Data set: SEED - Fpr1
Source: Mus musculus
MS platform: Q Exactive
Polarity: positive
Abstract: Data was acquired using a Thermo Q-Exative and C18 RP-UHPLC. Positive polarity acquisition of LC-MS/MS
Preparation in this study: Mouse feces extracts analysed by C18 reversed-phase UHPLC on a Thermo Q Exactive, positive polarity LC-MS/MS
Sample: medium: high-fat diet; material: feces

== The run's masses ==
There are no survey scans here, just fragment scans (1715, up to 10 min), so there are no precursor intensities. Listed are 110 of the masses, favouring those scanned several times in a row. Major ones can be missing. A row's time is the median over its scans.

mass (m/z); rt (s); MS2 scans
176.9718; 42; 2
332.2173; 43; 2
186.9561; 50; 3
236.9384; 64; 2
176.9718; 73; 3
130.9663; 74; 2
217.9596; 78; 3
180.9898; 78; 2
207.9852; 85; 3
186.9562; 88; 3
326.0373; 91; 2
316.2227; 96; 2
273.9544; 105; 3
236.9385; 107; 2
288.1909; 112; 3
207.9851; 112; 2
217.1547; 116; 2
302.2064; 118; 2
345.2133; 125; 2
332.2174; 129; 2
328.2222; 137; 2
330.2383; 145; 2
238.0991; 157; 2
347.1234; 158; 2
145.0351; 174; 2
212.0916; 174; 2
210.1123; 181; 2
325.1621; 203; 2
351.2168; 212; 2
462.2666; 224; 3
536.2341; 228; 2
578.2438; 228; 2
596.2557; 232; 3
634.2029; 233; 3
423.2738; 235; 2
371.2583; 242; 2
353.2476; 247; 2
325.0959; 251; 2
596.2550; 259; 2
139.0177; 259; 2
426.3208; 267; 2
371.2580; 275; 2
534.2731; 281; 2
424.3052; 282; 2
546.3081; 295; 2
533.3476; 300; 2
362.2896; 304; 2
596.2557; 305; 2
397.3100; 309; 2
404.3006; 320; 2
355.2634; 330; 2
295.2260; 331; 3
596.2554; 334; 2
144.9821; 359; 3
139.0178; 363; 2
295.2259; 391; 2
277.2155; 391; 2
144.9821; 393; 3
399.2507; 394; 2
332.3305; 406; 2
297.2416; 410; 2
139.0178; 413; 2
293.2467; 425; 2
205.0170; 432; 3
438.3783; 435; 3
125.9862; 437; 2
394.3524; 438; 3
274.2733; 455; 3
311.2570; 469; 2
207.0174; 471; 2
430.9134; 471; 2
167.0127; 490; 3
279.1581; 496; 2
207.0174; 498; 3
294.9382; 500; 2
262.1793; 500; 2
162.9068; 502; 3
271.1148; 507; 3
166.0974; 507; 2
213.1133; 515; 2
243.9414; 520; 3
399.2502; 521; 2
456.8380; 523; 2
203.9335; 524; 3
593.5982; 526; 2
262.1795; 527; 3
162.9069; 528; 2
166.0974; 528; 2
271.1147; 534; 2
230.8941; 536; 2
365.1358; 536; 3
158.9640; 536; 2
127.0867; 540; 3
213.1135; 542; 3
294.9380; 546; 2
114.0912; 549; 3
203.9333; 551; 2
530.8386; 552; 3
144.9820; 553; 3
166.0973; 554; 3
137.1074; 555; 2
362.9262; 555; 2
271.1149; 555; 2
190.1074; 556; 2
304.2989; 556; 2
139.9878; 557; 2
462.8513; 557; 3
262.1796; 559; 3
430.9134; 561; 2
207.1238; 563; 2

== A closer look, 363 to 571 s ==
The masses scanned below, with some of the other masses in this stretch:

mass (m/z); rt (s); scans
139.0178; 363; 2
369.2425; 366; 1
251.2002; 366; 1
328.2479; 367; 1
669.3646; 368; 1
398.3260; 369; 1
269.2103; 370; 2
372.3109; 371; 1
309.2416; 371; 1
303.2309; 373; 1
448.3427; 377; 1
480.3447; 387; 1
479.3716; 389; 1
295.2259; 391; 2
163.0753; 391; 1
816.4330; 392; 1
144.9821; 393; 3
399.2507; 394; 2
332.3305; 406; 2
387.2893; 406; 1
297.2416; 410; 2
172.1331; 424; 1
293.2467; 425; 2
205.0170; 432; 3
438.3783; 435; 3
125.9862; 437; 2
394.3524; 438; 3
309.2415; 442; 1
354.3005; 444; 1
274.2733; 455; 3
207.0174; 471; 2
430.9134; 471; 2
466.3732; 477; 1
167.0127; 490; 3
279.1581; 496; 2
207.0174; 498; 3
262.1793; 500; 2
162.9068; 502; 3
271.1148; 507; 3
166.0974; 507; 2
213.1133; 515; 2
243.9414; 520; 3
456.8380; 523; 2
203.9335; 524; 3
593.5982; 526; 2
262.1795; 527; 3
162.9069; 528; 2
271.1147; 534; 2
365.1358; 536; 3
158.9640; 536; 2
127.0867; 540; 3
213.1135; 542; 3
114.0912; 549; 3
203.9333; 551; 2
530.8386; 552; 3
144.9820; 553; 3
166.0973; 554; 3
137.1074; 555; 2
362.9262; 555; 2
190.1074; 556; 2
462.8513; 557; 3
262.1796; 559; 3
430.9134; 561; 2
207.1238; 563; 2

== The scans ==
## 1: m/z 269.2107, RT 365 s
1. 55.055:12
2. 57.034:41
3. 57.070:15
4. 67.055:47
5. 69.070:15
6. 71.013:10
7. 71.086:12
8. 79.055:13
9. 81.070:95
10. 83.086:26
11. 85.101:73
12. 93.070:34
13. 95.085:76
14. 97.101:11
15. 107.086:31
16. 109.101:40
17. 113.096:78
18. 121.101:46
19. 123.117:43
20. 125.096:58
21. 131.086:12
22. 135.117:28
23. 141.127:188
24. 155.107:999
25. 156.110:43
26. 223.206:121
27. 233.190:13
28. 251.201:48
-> Ion formula C16H29O3+; adduct and structure open. (p = 0.99).
Fragment ions:
- m/z 57.034 C3H5O+
- m/z 67.055 C5H7+
- m/z 81.070 C6H9+
- m/z 85.101 C6H13+
- m/z 95.085 C7H11+
- m/z 113.096 C7H13O+
- m/z 121.101 C9H13+
- m/z 123.117 C9H15+
- m/z 125.096 C8H13O+
- m/z 141.127 C9H17O+
- m/z 155.107 C9H15O2+
- m/z 223.206 C15H27O+
- m/z 251.201 C16H27O2+

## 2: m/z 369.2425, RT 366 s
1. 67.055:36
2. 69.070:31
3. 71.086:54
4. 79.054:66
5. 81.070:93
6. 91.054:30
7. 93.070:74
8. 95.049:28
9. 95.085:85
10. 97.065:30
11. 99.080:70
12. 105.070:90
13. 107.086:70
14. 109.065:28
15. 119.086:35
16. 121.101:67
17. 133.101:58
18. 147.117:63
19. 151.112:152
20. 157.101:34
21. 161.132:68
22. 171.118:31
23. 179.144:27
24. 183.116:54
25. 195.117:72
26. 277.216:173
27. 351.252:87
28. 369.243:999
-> Level 4: C24H33O3+.
Fragment ions:
- m/z 67.055 C5H7+
- m/z 69.070 C5H9+
- m/z 71.086 C5H11+
- m/z 79.054 C6H7+
- m/z 81.070 C6H9+
- m/z 91.054 C7H7+
- m/z 93.070 C7H9+
- m/z 95.049 C6H7O+
- m/z 95.085 C7H11+
- m/z 97.065 C6H9O+
- m/z 99.080 C6H11O+
- m/z 105.070 C8H9+
- m/z 107.086 C8H11+
- m/z 109.065 C7H9O+
- m/z 119.086 C9H11+
- m/z 121.101 C9H13+
- m/z 133.101 C10H13+
- m/z 147.117 C11H15+
- m/z 151.112 C10H15O+
- m/z 157.101 C12H13+
- m/z 161.132 C12H17+
- m/z 171.118 C13H15+
- m/z 179.144 C12H19O+
- m/z 183.116 C14H15+
- m/z 195.117 C15H15+
- m/z 277.216 C18H29O2+
- m/z 369.243 precursor

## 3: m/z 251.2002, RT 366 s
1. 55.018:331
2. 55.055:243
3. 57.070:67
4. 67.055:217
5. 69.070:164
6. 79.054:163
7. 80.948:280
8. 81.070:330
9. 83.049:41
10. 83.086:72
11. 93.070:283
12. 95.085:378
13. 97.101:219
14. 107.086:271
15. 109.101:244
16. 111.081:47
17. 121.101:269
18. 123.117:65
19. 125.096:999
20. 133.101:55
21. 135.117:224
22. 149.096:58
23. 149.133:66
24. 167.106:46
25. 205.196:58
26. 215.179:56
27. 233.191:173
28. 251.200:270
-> Ion formula C16H27O2+; adduct and structure open. (p = 1.00).
Fragment ions:
- m/z 55.018 C3H3O+
- m/z 55.055 C4H7+
- m/z 57.070 C4H9+
- m/z 67.055 C5H7+
- m/z 69.070 C5H9+
- m/z 79.054 C6H7+
- m/z 81.070 C6H9+
- m/z 83.049 C5H7O+
- m/z 83.086 C6H11+
- m/z 93.070 C7H9+
- m/z 95.085 C7H11+
- m/z 97.101 C7H13+
- m/z 107.086 C8H11+
- m/z 109.101 C8H13+
- m/z 111.081 C7H11O+
- m/z 121.101 C9H13+
- m/z 123.117 C9H15+
- m/z 125.096 C8H13O+
- m/z 133.101 C10H13+
- m/z 135.117 C10H15+
- m/z 149.096 C10H13O+
- m/z 149.133 C11H17+
- m/z 167.106 C10H15O2+
- m/z 205.196 C15H25+
- m/z 215.179 C16H23+
- m/z 251.200 precursor

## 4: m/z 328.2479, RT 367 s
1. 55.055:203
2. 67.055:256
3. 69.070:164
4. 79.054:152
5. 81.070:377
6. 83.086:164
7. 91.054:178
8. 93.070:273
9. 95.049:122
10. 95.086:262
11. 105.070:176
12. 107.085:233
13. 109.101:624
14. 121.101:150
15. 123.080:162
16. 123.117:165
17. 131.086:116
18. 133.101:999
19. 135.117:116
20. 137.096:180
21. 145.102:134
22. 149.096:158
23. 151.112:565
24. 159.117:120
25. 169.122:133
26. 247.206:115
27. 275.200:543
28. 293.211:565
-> Ion formula C18H34NO4+; adduct and structure open. (p = 1.00).
Fragment ions:
- m/z 55.055 C4H7+
- m/z 67.055 C5H7+
- m/z 69.070 C5H9+
- m/z 79.054 C6H7+
- m/z 81.070 C6H9+
- m/z 83.086 C6H11+
- m/z 91.054 C7H7+
- m/z 93.070 C7H9+
- m/z 95.049 C6H7O+
- m/z 95.086 C7H11+
- m/z 105.070 C8H9+
- m/z 107.085 C8H11+
- m/z 109.101 C8H13+
- m/z 121.101 C9H13+
- m/z 123.080 C8H11O+
- m/z 123.117 C9H15+
- m/z 131.086 C10H11+
- m/z 133.101 C10H13+
- m/z 135.117 C10H15+
- m/z 137.096 C9H13O+
- m/z 145.102 C11H13+
- m/z 149.096 C10H13O+
- m/z 151.112 C10H15O+
- m/z 159.117 C12H15+
- m/z 169.122 C10H17O2+
- m/z 247.206 C17H27O+
- m/z 275.200 C18H27O2+
- m/z 293.211 C18H29O3+

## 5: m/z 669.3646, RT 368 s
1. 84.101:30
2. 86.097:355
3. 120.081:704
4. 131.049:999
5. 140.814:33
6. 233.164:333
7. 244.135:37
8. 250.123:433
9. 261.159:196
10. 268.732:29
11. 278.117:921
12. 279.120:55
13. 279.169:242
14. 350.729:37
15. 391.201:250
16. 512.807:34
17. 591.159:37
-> By mass alone: 120.081 C8H10N+, 86.097 C5H12N+. Often a marker: 120.081 (phenylalanine immonium), 86.097 (leucine or isoleucine immonium); isomers are possible. Formula: undetermined. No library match.

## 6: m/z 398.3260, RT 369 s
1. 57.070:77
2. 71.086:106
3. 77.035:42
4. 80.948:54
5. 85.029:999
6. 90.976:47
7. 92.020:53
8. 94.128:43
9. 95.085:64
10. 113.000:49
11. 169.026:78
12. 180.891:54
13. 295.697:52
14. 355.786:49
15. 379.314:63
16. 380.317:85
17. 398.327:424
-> Ion formula C23H44NO4+; adduct and structure open. (p = 0.99). Likely class: Fatty Acyls.
Fragment ions:
- m/z 57.070 C4H9+
- m/z 71.086 C5H11+
- m/z 85.029 C4H5O2+
- m/z 95.085 C7H11+
- m/z 398.327 precursor

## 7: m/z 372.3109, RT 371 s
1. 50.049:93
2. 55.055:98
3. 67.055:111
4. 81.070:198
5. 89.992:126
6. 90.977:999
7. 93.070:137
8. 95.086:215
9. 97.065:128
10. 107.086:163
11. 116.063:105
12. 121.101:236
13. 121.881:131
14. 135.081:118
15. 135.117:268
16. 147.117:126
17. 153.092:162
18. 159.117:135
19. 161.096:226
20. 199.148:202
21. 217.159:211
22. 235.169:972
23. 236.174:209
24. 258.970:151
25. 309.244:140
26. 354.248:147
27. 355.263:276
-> Best ion formula, uncertain: C21H42NO4+. This scan alone may not settle the call.

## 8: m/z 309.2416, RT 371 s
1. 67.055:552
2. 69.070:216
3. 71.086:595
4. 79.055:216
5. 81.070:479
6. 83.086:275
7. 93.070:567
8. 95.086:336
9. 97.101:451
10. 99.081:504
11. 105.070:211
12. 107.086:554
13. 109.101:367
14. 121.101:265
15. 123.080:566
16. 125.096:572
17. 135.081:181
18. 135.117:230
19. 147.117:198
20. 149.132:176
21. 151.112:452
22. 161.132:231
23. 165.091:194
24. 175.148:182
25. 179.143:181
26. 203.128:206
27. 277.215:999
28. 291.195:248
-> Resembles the [M+H]+ spectrum of FA 18:3;O (m/z 295.2268); the precursor differs by +CH2. (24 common, 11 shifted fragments) So [M+H]+ of C19H32O3. Likely change: one more CH2 (methylated form or homolog). Treat the relationship as a lead only.
Fragment ions:
- m/z 67.055 C5H7+
- m/z 69.070 C5H9+
- m/z 71.086 C5H11+
- m/z 79.055 C6H7+
- m/z 81.070 C6H9+
- m/z 83.086 C6H11+
- m/z 93.070 C7H9+
- m/z 95.086 C7H11+
- m/z 97.101 C7H13+
- m/z 99.081 C6H11O+
- m/z 105.070 C8H9+
- m/z 107.086 C8H11+
- m/z 109.101 C8H13+
- m/z 121.101 C9H13+
- m/z 123.080 C8H11O+
- m/z 125.096 C8H13O+
- m/z 135.081 C9H11O+
- m/z 135.117 C10H15+
- m/z 147.117 C11H15+
- m/z 149.132 C11H17+
- m/z 151.112 C10H15O+
- m/z 161.132 C12H17+
- m/z 175.148 C13H19+
- m/z 179.143 C12H19O+
- m/z 277.215 C18H29O2+

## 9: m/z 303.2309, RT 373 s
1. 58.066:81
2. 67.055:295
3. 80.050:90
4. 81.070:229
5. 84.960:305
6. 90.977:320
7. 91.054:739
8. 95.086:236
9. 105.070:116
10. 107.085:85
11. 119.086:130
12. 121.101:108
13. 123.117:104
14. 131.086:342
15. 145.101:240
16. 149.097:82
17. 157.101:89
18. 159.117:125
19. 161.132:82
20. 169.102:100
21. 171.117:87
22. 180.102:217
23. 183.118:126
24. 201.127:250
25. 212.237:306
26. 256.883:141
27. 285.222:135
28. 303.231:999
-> Ion formula C20H31O2+; adduct and structure open. (p = 0.98).
Fragment ions:
- m/z 67.055 C5H7+
- m/z 81.070 C6H9+
- m/z 91.054 C7H7+
- m/z 95.086 C7H11+
- m/z 105.070 C8H9+
- m/z 107.085 C8H11+
- m/z 119.086 C9H11+
- m/z 121.101 C9H13+
- m/z 123.117 C9H15+
- m/z 131.086 C10H11+
- m/z 145.101 C11H13+
- m/z 149.097 C10H13O+
- m/z 157.101 C12H13+
- m/z 159.117 C12H15+
- m/z 161.132 C12H17+
- m/z 171.117 C13H15+
- m/z 201.127 C14H17O+
- m/z 285.222 C20H29O+
- m/z 303.231 precursor

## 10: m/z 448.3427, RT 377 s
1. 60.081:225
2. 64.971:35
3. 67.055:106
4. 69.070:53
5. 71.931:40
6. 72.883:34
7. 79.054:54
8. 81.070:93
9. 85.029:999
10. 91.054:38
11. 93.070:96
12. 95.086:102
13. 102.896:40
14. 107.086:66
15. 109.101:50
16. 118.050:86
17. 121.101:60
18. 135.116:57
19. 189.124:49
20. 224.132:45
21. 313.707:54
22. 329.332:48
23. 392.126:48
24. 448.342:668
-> Level 3: C27H45NO4 | [M+H]+ | CAR 20:4 or isomer.
Fragment ions:
- m/z 60.081 C3H10N+
- m/z 67.055 C5H7+
- m/z 69.070 C5H9+
- m/z 79.054 C6H7+
- m/z 81.070 C6H9+
- m/z 85.029 C4H5O2+
- m/z 91.054 C7H7+
- m/z 93.070 C7H9+
- m/z 95.086 C7H11+
- m/z 107.086 C8H11+
- m/z 109.101 C8H13+
- m/z 135.116 C10H15+
- m/z 448.342 precursor

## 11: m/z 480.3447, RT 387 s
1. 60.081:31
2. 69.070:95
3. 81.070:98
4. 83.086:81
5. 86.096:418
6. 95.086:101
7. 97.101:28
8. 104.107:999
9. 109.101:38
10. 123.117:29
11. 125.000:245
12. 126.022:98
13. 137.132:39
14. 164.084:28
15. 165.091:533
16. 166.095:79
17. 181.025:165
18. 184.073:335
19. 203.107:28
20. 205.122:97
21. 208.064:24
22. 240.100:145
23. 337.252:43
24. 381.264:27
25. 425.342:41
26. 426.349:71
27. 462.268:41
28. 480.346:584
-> C24H51NO6P+; most likely C24H50NO6P as [M+H]+. No structure assigned. (p = 0.97). Likely class: Glycerophospholipids.
Fragment ions:
- m/z 69.070 C5H9+
- m/z 81.070 C6H9+
- m/z 83.086 C6H11+
- m/z 86.096 C5H12N+
- m/z 95.086 C7H11+
- m/z 104.107 C5H14NO+
- m/z 125.000 C2H6O4P+
- m/z 165.091 C10H13O2+
- m/z 181.025 C5H10O5P+
- m/z 184.073 C5H15NO4P+
- m/z 205.122 C13H17O2+
- m/z 240.100 C8H19NO5P+
- m/z 480.346 precursor

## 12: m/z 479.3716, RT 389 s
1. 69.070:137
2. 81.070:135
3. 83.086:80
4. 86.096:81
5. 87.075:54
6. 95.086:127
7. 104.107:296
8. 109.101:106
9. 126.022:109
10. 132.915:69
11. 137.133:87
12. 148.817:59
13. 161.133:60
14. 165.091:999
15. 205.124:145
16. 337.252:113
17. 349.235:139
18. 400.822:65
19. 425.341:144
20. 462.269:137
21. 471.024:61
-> [M+H]+ of C29H50O5; a weak lead is Cc1c(C)c2c(c(C)c1O)CCC(C)(CCCC(C)CCCC(C)(O)CCC(O)C(C)(C)O)O2 or something close to it. (p = 0.51). Likely class: Prenol lipids.
Ranked candidates for C29H50O5 [M+H]+:
- Cc1c(C)c2c(c(C)c1O)CCC(C)(CCCC(C)CCCC(C)(O)CCC(O)C(C)(C)O)O2, p=0.30
- Cc1c(C)c2c(c(C)c1O)CCC(C)(CCCC(CO)CCCC(CO)CCCC(C)CO)O2, p=0.11
- CCC(O)C(O)CCC(C)(O)CCCC(C)CCCC1(C)CCc2c(C)c(O)c(C)c(C)c2O1, p=0.07
- other, p=0.52
Fragment ions:
- m/z 69.070 C5H9+
- m/z 81.070 C6H9+
- m/z 83.086 C6H11+
- m/z 95.086 C7H11+
- m/z 109.101 C8H13+
- m/z 137.133 C10H17+
- m/z 161.133 C12H17+
- m/z 165.091 C10H13O2+
- m/z 425.341 C29H45O2+

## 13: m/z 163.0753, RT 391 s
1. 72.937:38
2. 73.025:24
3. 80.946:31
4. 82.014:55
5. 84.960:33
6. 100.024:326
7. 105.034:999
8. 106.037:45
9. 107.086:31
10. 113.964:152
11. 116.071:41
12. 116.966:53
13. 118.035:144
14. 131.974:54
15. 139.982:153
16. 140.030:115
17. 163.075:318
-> Ion formula C10H11O2+; adduct and structure open. (p = 0.94).
Ranked candidates:
- 3-hydroxypropyl benzoate, O=C(OCCCO)c1ccccc1 as [M+H-H2O]+, p=0.05
- Benzoylacetone, CC(=O)CC(=O)c1ccccc1 as [M+H]+, p=0.05
- Allyl benzoate, C=CCOC(=O)c1ccccc1 as [M+H]+, p=0.04
- other, p=0.86
Fragment ions:
- m/z 105.034 C7H5O+
- m/z 163.075 precursor

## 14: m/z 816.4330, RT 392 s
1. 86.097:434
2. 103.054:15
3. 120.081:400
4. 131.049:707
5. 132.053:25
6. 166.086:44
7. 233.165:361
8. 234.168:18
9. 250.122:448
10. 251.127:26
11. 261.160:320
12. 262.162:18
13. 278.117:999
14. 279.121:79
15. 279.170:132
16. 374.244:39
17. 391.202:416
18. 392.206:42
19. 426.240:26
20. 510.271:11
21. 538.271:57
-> C48H58N5O7+; most likely C48H57N5O7 as [M+H]+. No structure assigned. (p = 0.96).
Ranked candidates for C48H57N5O7 [M+H]+:
- CC(C)CC(NC(=O)C(Cc1ccccc1)NC(=O)C(CC(C)C)NC(=O)C(Cc1ccccc1)NC(=O)C=Cc1ccccc1)C(=O)NC(Cc1ccccc1)C(=O)O (in silico), p=0.18
- other, p=0.82
Fragment ions:
- m/z 86.097 C5H12N+
- m/z 120.081 C8H10N+
- m/z 131.049 C9H7O+
- m/z 166.086 C9H12NO2+
- m/z 233.165 C14H21N2O+
- m/z 250.122 C17H16NO+
- m/z 261.160 C15H21N2O2+
- m/z 278.117 C18H16NO2+
- m/z 279.170 C15H23N2O3+
- m/z 391.202 C24H27N2O3+
- m/z 538.271 C33H36N3O4+

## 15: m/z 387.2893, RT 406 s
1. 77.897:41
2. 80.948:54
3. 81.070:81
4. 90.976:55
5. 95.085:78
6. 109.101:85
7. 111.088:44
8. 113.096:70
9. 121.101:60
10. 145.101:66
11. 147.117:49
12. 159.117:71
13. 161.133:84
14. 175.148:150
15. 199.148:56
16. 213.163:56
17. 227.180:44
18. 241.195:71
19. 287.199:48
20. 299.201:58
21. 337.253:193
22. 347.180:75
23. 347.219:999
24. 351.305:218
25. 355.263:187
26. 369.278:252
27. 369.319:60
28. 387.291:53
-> Best ion formula, uncertain: C25H39O3+. Some main peaks are unassigned, so the spectrum may be mixed.

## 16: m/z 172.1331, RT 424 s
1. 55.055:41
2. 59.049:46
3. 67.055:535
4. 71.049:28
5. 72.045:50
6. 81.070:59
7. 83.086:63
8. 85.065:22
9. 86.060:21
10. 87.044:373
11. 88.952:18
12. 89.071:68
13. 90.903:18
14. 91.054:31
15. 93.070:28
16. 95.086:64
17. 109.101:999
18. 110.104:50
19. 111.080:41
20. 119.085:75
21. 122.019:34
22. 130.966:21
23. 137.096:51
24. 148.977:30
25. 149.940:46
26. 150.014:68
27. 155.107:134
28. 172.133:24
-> Ion formula C9H18NO2+; adduct and structure open. Possibly formed in the source. (p = 1.00).
Fragment ions:
- m/z 55.055 C4H7+
- m/z 59.049 C3H7O+
- m/z 67.055 C5H7+
- m/z 81.070 C6H9+
- m/z 83.086 C6H11+
- m/z 87.044 C4H7O2+
- m/z 95.086 C7H11+
- m/z 109.101 C8H13+
- m/z 111.080 C7H11O+
- m/z 119.085 C9H11+
- m/z 137.096 C9H13O+
- m/z 155.107 C9H15O2+
- m/z 172.133 precursor

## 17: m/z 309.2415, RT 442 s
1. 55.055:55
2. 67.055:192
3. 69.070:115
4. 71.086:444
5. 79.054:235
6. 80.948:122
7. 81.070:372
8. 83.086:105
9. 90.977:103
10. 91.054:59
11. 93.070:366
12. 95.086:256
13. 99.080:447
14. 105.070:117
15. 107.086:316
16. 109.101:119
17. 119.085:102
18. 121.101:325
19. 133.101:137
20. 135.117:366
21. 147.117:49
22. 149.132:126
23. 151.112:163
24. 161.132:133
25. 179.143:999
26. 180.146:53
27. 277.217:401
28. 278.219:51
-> Ion formula C19H33O3+; adduct and structure open. (p = 1.00). Likely class: Fatty Acyls.
Fragment ions:
- m/z 55.055 C4H7+
- m/z 67.055 C5H7+
- m/z 69.070 C5H9+
- m/z 71.086 C5H11+
- m/z 79.054 C6H7+
- m/z 81.070 C6H9+
- m/z 83.086 C6H11+
- m/z 91.054 C7H7+
- m/z 93.070 C7H9+
- m/z 95.086 C7H11+
- m/z 99.080 C6H11O+
- m/z 105.070 C8H9+
- m/z 107.086 C8H11+
- m/z 109.101 C8H13+
- m/z 119.085 C9H11+
- m/z 121.101 C9H13+
- m/z 133.101 C10H13+
- m/z 135.117 C10H15+
- m/z 147.117 C11H15+
- m/z 149.132 C11H17+
- m/z 151.112 C10H15O+
- m/z 161.132 C12H17+
- m/z 179.143 C12H19O+
- m/z 277.217 C18H29O2+

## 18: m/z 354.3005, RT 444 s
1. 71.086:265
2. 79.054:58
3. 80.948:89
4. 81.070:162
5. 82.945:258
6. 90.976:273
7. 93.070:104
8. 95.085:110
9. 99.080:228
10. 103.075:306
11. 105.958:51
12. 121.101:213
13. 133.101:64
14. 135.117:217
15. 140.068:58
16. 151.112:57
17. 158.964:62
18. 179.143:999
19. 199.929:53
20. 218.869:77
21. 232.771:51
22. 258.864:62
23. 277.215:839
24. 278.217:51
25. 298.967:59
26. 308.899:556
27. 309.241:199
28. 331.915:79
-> Ion formula C21H40NO3+; adduct and structure open. (p = 0.91).
Fragment ions:
- m/z 71.086 C5H11+
- m/z 79.054 C6H7+
- m/z 81.070 C6H9+
- m/z 93.070 C7H9+
- m/z 95.085 C7H11+
- m/z 99.080 C6H11O+
- m/z 103.075 C5H11O2+
- m/z 121.101 C9H13+
- m/z 133.101 C10H13+
- m/z 135.117 C10H15+
- m/z 151.112 C10H15O+
- m/z 179.143 C12H19O+
- m/z 277.215 C18H29O2+

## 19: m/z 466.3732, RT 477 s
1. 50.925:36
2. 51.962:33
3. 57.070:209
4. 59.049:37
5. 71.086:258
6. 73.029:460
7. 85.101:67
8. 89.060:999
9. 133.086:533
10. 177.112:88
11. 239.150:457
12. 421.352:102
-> C24H52NO7+; most likely C24H48O7 as [M+NH4]+. No structure assigned. (p = 0.90).
Ranked candidates for C24H48O7 [M+NH4]+:
- CCCCCCCCCCCCCC(=O)OCCOCCOCCOCCOCCO, p=0.07
- CCCCCCCCCCCCCOCCOCCOCCOCCOCCOC=O (in silico), p=0.07
- CCCCCCCCCCCCOCCOCCOCCOCCOCCOC(C)=O, p=0.04
- other, p=0.82
Fragment ions:
- m/z 57.070 C4H9+
- m/z 71.086 C5H11+
- m/z 73.029 C3H5O2+
- m/z 85.101 C6H13+
- m/z 239.150 C10H23O6+
- m/z 421.352 C23H49O6+

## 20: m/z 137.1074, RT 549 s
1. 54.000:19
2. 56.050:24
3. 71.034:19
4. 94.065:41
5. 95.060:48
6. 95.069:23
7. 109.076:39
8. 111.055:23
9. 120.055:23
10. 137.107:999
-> C8H13N2+; most likely C8H12N2 as [M+H]+. No structure assigned. (p = 0.92).
Ranked candidates for C8H12N2 [M+H]+:
- 1,2,3,4,4a,5-hexahydro-1,7-naphthyridine, C1=NC=C2NCCCC2C1, p=0.22
- betahistine, CNCCc1ccccn1, p=0.11
- 6,7,8,9-tetrahydro-4H-pyrido[1,2-a]pyrimidine, C1=CN=C2CCCCN2C1, p=0.10
- other, p=0.57
Fragment ions:
- m/z 56.050 C3H6N+
- m/z 94.065 C6H8N+
- m/z 95.060 C5H7N2+
- m/z 109.076 C6H9N2+
- m/z 137.107 precursor

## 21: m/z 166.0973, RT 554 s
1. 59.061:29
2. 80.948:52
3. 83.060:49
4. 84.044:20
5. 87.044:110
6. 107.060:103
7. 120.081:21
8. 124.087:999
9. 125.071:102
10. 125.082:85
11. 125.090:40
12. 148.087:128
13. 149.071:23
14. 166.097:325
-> Ion formula C8H12N3O+; adduct and structure open. This scan alone may not settle the call. (p = 0.98).
Fragment ions:
- m/z 83.060 C4H7N2+
- m/z 107.060 C6H7N2+
- m/z 124.087 C6H10N3+
- m/z 125.071 C6H9N2O+
- m/z 148.087 C8H10N3+
- m/z 166.097 precursor

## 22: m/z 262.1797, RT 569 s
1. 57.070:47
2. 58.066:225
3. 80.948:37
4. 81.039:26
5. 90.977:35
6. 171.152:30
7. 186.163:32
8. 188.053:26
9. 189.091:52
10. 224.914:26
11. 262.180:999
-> Ion formula C16H24NO2+; adduct and structure open. (p = 0.99).
Fragment ions:
- m/z 57.070 C4H9+
- m/z 58.066 C3H8N+
- m/z 189.091 C12H13O2+
- m/z 262.180 precursor

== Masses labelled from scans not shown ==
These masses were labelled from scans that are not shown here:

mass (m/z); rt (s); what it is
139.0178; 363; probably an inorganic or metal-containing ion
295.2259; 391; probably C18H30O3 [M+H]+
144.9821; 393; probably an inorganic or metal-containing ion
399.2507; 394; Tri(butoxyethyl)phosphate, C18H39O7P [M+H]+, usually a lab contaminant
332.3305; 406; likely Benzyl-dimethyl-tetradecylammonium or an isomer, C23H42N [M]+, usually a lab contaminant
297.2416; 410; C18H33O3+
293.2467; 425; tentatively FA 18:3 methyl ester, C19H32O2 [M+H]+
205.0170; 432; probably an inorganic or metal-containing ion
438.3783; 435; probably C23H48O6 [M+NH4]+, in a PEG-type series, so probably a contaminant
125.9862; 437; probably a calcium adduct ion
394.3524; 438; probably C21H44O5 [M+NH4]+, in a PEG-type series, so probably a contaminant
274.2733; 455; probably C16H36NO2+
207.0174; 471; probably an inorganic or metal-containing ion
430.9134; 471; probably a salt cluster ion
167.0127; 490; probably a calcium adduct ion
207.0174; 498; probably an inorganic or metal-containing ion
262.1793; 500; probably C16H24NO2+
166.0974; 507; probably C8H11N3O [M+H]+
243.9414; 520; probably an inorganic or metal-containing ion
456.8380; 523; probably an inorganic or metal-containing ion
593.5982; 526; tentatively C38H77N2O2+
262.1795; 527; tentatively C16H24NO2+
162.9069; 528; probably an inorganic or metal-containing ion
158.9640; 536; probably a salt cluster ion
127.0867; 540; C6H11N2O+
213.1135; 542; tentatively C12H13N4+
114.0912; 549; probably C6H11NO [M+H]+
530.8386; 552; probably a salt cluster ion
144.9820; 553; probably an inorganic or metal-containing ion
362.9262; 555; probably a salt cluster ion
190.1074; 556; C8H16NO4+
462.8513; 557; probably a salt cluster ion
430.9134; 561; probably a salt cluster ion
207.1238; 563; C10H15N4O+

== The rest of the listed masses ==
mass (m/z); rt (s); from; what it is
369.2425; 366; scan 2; C24H33O3+
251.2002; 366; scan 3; C16H27O2+
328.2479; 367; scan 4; C18H34NO4+
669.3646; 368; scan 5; unassigned
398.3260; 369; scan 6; C23H44NO4+
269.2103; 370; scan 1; C16H29O3+
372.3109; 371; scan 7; tentatively C21H42NO4+
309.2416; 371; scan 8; probably C19H32O3 [M+H]+
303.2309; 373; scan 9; C20H31O2+
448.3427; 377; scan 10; tentatively CAR 20:4 or an isomer, C27H45NO4 [M+H]+
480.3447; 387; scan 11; probably C24H50NO6P [M+H]+
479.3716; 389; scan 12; tentatively Cc1c(C)c2c(c(C)c1O)CCC(C)(CCCC(C)CCCC(C)(O)CCC(O)C(C)(C)O)O2 or an isomer, C29H50O5 [M+H]+
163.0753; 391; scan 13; C10H11O2+
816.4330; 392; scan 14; probably C48H57N5O7 [M+H]+
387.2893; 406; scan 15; tentatively C25H39O3+ (the spectrum may be mixed)
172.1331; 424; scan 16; C9H18NO2+
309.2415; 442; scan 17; C19H33O3+
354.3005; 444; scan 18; C21H40NO3+
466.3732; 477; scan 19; probably C24H48O7 [M+NH4]+
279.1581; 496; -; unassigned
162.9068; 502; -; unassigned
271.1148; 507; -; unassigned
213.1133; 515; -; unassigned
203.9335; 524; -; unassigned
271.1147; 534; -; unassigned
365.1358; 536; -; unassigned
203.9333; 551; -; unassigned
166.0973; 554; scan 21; probably C8H12N3O+
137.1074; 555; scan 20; probably C8H12N2 [M+H]+
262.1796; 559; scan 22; C16H24NO2+